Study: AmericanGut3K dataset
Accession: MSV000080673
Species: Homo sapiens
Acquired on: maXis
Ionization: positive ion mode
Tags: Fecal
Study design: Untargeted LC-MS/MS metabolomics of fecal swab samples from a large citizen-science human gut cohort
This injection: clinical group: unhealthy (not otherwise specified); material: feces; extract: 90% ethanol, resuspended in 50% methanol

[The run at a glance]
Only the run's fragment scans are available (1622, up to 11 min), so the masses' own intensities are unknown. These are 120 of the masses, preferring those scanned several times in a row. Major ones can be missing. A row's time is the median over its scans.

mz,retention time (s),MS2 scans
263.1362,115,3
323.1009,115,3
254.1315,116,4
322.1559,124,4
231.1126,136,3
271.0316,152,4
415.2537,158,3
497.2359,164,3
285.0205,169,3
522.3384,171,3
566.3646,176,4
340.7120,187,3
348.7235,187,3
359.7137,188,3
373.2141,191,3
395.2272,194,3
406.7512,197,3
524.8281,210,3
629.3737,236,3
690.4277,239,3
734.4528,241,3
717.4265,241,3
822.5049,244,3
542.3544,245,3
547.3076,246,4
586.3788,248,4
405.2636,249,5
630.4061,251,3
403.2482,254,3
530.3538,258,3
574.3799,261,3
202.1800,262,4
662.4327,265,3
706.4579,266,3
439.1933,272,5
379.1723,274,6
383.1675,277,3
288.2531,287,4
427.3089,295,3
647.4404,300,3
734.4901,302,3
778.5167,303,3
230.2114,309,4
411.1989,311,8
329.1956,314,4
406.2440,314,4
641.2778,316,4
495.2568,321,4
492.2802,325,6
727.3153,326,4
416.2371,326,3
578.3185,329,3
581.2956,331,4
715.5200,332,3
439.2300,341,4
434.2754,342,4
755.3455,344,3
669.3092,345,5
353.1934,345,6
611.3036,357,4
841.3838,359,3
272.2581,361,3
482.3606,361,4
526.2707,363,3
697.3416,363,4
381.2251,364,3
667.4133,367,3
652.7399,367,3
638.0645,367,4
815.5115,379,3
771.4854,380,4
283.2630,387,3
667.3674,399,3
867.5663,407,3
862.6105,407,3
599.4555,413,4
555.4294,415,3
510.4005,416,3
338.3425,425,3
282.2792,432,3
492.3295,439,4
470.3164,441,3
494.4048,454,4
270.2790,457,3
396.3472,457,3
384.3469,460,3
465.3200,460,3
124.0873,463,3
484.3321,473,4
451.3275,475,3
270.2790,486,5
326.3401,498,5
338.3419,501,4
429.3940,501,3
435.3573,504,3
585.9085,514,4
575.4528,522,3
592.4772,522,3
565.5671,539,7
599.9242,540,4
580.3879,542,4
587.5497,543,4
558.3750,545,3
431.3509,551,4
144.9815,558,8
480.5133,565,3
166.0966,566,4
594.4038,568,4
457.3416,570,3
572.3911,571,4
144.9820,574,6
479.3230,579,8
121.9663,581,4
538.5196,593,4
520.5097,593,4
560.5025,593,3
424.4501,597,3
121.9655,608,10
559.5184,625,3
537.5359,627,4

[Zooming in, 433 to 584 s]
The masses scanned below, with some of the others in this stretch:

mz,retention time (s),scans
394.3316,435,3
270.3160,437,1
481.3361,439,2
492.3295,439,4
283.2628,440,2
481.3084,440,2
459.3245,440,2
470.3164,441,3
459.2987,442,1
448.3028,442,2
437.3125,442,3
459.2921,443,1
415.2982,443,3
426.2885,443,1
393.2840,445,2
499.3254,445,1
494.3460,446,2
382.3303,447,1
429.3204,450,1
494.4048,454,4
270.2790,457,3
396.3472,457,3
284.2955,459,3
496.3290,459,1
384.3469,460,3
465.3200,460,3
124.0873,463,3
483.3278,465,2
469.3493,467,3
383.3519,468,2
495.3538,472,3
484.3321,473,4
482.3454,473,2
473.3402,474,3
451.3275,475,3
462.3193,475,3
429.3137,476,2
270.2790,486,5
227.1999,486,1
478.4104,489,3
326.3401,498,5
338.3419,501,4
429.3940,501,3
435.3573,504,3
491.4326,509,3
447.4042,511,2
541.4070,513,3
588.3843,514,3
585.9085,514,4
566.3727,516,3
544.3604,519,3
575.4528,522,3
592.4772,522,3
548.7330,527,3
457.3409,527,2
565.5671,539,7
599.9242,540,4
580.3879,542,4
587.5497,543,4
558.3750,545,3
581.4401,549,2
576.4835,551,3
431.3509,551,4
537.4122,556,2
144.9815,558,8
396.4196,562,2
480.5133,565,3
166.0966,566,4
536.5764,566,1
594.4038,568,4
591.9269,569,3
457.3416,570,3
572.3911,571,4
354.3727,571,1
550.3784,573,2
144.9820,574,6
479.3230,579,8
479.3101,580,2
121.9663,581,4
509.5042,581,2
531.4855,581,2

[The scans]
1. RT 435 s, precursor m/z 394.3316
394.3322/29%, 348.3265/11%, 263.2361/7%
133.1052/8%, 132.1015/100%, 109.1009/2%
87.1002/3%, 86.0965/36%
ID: A weak lead: FA 18:2 amide of leucine, C24H43NO3, [M+H]+. Confidence 0.65.
Fragment ions:
- 394.3322 = C24H44NO3+ (precursor)
- 348.3265 = C23H42NO+ (loss of CH2O2)
- 263.2361 = C18H31O+
- 132.1015 = C6H14NO2+
- 86.0965 = C5H12N+

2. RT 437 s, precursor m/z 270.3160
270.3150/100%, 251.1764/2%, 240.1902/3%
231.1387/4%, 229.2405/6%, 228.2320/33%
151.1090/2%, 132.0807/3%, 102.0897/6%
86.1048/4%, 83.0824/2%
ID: Best ion formula, uncertain: C18H40N+. This scan alone may not settle the call.

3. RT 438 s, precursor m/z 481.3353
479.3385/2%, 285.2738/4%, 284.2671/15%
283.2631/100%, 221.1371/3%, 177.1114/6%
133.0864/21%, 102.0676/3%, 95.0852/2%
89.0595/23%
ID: Fragments with one fitting formula: 89.0595 C4H9O2+. Often a marker: 89.0595 (polyethylene glycol unit); isomers are possible.

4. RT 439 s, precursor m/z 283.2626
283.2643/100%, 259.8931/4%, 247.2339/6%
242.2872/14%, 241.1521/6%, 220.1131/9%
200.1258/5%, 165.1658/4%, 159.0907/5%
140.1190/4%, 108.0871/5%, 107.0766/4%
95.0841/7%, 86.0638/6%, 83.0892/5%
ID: Best ion formula, uncertain: C18H35O2+.

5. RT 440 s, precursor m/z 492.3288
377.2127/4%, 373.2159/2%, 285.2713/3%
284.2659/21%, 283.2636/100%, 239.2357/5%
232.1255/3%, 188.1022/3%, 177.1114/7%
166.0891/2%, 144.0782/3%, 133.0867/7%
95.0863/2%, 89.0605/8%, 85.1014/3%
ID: Best ion formula, uncertain: C28H46NO6+. This scan alone may not settle the call. Confidence 0.70.
Fragment ions:
- 283.2636 = C18H35O2+
- 239.2357 = C16H31O+

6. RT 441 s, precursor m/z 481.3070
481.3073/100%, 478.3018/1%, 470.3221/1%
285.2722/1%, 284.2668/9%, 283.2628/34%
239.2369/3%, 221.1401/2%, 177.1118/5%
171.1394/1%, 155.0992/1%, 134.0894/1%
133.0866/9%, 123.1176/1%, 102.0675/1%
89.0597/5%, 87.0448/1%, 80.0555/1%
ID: Fragments with one fitting formula: 89.0597 C4H9O2+.

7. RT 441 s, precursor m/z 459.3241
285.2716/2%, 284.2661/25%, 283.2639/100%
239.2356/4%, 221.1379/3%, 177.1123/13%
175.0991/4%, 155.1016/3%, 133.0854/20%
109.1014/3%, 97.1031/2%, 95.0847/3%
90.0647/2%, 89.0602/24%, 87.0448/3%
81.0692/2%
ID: Best ion formula, uncertain: C27H43N2O4+. This scan alone may not settle the call. Confidence 0.60.
Fragment ions:
- 283.2639 = C18H35O2+

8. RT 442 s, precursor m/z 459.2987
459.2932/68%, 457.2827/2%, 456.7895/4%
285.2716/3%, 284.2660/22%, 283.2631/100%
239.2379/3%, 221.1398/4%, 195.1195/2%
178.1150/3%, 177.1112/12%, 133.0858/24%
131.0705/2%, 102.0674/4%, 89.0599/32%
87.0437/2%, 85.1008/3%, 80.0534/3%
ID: Fragments with one fitting formula: 89.0599 C4H9O2+. Often a marker: 89.0599 (polyethylene glycol unit); isomers are possible. Candidate ion formulas, none certain: C23H44N2O5P+, score 0.27.

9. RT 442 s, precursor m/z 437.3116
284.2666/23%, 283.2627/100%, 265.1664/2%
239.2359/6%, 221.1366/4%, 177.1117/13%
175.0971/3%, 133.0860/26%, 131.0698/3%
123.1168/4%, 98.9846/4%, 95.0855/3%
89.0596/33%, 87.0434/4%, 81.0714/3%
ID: Candidate ion formulas, none certain: C22H45O8+, score 0.55. The first would be C22H44O8 as [M+H]+. If C22H45O8+: assigned ions: 283.2627 C18H35O2+, 239.2359 C16H31O+, 221.1366 C10H21O5+, 123.1168 C9H15+, 89.0596 C4H9O2+.

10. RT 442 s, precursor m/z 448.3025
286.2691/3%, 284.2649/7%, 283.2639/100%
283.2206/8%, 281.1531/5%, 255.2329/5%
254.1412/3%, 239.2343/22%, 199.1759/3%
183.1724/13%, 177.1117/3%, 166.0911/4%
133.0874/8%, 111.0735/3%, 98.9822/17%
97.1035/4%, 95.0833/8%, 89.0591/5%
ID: Best ion formula, uncertain: C26H42NO5+. This scan alone may not settle the call. Confidence 0.84.
Fragment ions:
- 283.2639 = C18H35O2+
- 255.2329 = C16H31O2+

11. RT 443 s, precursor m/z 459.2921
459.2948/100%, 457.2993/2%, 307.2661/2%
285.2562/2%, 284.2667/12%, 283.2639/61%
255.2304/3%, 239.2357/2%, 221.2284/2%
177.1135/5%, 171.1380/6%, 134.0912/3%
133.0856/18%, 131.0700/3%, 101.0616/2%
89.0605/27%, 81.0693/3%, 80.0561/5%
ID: Best ion formula, uncertain: C24H43O8+. This scan alone may not settle the call. Confidence 0.67.
Fragment ions:
- 459.2948 = C24H43O8+ (precursor)
- 283.2639 = C18H35O2+
- 255.2304 = C16H31O2+
- 171.1380 = C10H19O2+
- 131.0700 = C6H11O3+
- 89.0605 = C4H9O2+
- 81.0693 = C6H9+

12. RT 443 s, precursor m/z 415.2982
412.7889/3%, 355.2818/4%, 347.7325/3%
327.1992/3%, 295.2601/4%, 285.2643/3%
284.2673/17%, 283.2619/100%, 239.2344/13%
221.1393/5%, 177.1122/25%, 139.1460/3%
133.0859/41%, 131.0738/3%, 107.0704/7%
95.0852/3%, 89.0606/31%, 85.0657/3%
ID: Fragments with one fitting formula: 107.0704 C4H11O3+.

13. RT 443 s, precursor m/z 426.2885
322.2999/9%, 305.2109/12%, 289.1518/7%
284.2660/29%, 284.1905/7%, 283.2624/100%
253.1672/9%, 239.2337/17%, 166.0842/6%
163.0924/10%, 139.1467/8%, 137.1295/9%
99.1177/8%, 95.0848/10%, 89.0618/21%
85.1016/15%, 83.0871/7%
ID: Fragments with one fitting formula: 95.0848 C7H11+, 85.1016 C6H13+.

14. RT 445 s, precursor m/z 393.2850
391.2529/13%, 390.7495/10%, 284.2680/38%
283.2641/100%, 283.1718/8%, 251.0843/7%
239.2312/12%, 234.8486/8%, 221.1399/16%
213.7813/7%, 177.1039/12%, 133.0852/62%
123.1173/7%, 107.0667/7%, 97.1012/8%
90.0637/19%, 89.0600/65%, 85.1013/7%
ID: Best ion formula, uncertain: C20H41O7+. Confidence 0.60.
Fragment ions:
- 283.2641 = C18H35O2+
- 123.1173 = C9H15+
- 97.1012 = C7H13+
- 89.0600 = C4H9O2+
- 85.1013 = C6H13+
Ranked candidates for C20H40O7 [M+H]+:
- OCCOCCOCCOCCOCCOCCOC1CCCCCCC1: 0.07
- CCCCCCCCCC(=O)OCCOCCOCCOCCOCCO: 0.07
- none of these: 0.86

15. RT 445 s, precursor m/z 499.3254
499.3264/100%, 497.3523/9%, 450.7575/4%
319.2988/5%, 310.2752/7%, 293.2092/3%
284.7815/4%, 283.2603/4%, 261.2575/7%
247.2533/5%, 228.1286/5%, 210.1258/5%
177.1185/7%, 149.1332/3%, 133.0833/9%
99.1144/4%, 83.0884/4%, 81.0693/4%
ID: Fragments with one fitting formula: 149.1332 C11H17+, 81.0693 C6H9+.

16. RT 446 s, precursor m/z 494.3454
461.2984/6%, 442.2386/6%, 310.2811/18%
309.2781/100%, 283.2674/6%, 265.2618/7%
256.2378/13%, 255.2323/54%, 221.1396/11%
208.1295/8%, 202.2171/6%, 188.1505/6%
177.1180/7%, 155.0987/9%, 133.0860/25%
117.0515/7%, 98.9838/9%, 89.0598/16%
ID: Best ion formula, uncertain: C26H49NNaO6+. Confidence 0.69.
Fragment ions:
- 309.2781 = C20H37O2+
- 255.2323 = C16H31O2+
- 208.1295 = C10H19NNaO2+
- 202.2171 = C12H28NO+

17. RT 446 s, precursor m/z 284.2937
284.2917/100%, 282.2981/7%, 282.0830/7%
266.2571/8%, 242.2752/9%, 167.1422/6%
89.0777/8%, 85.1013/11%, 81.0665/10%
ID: Best ion formula, uncertain: C18H38NO+.

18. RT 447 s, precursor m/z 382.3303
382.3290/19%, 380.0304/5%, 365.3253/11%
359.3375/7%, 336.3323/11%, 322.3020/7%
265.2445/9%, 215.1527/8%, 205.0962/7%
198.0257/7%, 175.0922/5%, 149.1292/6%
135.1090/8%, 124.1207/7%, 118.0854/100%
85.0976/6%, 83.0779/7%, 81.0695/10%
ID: Probably FA 18:1 amide of valine, C23H43NO3, as [M+H]+. Confidence 0.75.
Fragment ions:
- 382.3290 = C23H44NO3+ (precursor)
- 118.0854 = C5H12NO2+
- 81.0695 = C6H9+

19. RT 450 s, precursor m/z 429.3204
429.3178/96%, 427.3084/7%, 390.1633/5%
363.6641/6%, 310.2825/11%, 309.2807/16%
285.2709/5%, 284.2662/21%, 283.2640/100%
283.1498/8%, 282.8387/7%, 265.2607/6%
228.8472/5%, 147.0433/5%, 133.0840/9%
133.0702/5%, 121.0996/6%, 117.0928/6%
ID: Best ion formula, uncertain: C24H45O6+. Confidence 0.59.
Fragment ions:
- 429.3178 = C24H45O6+ (precursor)
- 283.2640 = C18H35O2+
- 147.0433 = C9H7O2+

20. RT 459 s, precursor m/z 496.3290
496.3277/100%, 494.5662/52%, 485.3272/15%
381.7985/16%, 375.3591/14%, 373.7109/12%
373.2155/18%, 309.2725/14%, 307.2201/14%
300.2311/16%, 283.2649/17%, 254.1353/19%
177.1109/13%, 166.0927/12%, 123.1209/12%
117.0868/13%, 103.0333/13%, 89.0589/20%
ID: Best ion formula, uncertain: C27H46NO7+. This spectrum alone may not be enough to confirm it.

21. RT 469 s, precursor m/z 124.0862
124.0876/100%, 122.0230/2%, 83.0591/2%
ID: The ion is C6H10N3+. This scan alone may not settle the call.

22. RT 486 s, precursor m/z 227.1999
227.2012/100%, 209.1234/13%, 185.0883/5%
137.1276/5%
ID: Best ion formula, uncertain: C14H27O2+. This scan alone may not settle the call.

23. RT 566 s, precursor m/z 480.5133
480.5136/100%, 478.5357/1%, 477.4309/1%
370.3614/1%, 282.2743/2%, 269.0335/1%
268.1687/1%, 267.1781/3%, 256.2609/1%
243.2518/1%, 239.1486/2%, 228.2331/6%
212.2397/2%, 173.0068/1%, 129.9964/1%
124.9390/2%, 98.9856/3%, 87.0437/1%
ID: Best ion formula, uncertain: C32H66NO+.

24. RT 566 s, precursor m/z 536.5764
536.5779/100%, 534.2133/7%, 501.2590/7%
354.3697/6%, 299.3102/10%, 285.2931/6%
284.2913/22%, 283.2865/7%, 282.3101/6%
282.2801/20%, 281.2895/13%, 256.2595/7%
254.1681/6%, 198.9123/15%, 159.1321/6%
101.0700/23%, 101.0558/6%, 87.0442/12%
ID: Best ion formula, uncertain: C36H74NO+.

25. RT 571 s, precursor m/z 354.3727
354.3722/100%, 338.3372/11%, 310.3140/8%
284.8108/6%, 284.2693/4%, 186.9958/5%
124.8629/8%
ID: Best ion formula, uncertain: C23H48NO+. This scan alone may not settle the call.

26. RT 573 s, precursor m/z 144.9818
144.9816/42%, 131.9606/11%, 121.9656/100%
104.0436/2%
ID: Best ion formula, uncertain: C2H7ClO3P+. This scan alone may not settle the call. Some main peaks are unassigned, so the spectrum may be mixed.

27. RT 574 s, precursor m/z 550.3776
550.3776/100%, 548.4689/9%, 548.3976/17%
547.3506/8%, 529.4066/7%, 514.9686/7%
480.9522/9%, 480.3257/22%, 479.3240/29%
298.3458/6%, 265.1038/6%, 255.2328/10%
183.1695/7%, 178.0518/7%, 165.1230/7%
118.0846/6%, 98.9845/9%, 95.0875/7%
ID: Fragments with one fitting formula: 165.1230 C6H17N2O3+.

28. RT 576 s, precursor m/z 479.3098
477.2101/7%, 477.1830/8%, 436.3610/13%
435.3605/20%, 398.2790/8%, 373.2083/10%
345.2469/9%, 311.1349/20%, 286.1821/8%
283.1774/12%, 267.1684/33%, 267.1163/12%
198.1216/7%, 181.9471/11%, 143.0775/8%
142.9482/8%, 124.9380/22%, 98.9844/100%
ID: Best ion formula, uncertain: C24H48O7P+. This scan alone may not settle the call.

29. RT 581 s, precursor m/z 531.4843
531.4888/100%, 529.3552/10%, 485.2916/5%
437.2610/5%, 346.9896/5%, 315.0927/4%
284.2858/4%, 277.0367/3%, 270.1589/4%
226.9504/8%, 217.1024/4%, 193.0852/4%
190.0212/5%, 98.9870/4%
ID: The ion is C32H64N2NaO2+. Another ion of the same compound would help confirm this.

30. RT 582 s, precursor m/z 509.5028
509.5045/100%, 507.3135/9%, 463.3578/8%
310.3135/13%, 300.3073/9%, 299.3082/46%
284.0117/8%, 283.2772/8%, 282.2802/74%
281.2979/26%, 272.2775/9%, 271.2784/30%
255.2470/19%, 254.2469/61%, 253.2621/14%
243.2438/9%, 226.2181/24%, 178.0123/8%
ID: Best ion formula, uncertain: C32H65N2O2+. This scan alone may not settle the call.

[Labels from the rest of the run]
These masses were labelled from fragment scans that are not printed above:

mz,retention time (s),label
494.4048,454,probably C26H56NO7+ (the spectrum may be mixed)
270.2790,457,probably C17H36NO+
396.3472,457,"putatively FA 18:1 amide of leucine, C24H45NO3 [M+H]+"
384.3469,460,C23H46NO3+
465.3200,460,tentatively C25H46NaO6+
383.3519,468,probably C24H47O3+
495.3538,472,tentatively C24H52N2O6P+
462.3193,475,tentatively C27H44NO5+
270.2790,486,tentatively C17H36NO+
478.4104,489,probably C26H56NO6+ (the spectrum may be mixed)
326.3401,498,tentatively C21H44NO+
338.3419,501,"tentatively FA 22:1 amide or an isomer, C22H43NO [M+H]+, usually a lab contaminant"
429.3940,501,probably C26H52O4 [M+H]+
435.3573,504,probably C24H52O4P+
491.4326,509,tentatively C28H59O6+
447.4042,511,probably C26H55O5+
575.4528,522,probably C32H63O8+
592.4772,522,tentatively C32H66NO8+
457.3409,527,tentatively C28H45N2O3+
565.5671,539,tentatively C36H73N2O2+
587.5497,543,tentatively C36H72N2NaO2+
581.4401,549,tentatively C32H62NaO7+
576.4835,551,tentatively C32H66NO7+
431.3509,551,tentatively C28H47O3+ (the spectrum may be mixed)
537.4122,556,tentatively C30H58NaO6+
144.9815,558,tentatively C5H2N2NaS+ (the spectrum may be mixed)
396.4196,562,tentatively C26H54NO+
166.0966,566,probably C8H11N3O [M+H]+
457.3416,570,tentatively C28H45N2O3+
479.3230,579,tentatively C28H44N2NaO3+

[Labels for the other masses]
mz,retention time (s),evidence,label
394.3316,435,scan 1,"tentatively FA 18:2 amide of leucine, C24H43NO3 [M+H]+"
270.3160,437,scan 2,tentatively C18H40N+
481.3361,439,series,"probably an ethoxylated polymer, one of a series with steps of C2H4O"
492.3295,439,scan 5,tentatively C28H46NO6+
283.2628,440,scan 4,tentatively C18H35O2+
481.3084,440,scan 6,unlabelled
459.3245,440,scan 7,tentatively C27H43N2O4+
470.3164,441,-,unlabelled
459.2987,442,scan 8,unlabelled
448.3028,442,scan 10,tentatively C26H42NO5+
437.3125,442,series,"probably an ethoxylated polymer, one of a series with steps of C2H4O"
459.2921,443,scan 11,tentatively C24H43O8+
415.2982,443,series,"probably an ethoxylated polymer, one of a series with steps of C2H4O"
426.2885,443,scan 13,unlabelled
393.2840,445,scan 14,"tentatively C20H41O7+, in a PEG-type series, so probably a contaminant"
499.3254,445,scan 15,unlabelled
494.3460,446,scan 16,tentatively C26H49NNaO6+
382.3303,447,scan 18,"likely FA 18:1 amide of valine, C23H43NO3 [M+H]+"
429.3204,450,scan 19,tentatively C24H45O6+
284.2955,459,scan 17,tentatively C18H38NO+
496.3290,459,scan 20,tentatively C27H46NO7+
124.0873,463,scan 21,probably C6H10N3+
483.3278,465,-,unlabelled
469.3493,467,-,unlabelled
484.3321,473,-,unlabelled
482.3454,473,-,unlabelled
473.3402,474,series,"probably an ethoxylated polymer, one of a series with steps of C2H4O"
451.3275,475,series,"probably an ethoxylated polymer, one of a series with steps of C2H4O"
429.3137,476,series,"probably an ethoxylated polymer, one of a series with steps of C2H4O"
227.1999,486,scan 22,tentatively C14H27O2+
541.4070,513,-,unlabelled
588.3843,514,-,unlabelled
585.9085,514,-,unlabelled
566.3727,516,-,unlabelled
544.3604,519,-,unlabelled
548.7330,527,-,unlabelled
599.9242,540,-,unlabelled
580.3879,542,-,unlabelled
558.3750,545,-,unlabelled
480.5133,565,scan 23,tentatively C32H66NO+
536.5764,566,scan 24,tentatively C36H74NO+
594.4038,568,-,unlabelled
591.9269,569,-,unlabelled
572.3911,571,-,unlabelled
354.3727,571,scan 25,tentatively C23H48NO+
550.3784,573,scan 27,unlabelled
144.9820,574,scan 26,tentatively C2H7ClO3P+ (the spectrum may be mixed)
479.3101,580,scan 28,tentatively C24H48O7P+
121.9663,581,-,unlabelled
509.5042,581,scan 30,tentatively C32H65N2O2+
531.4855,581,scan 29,probably C32H64N2NaO2+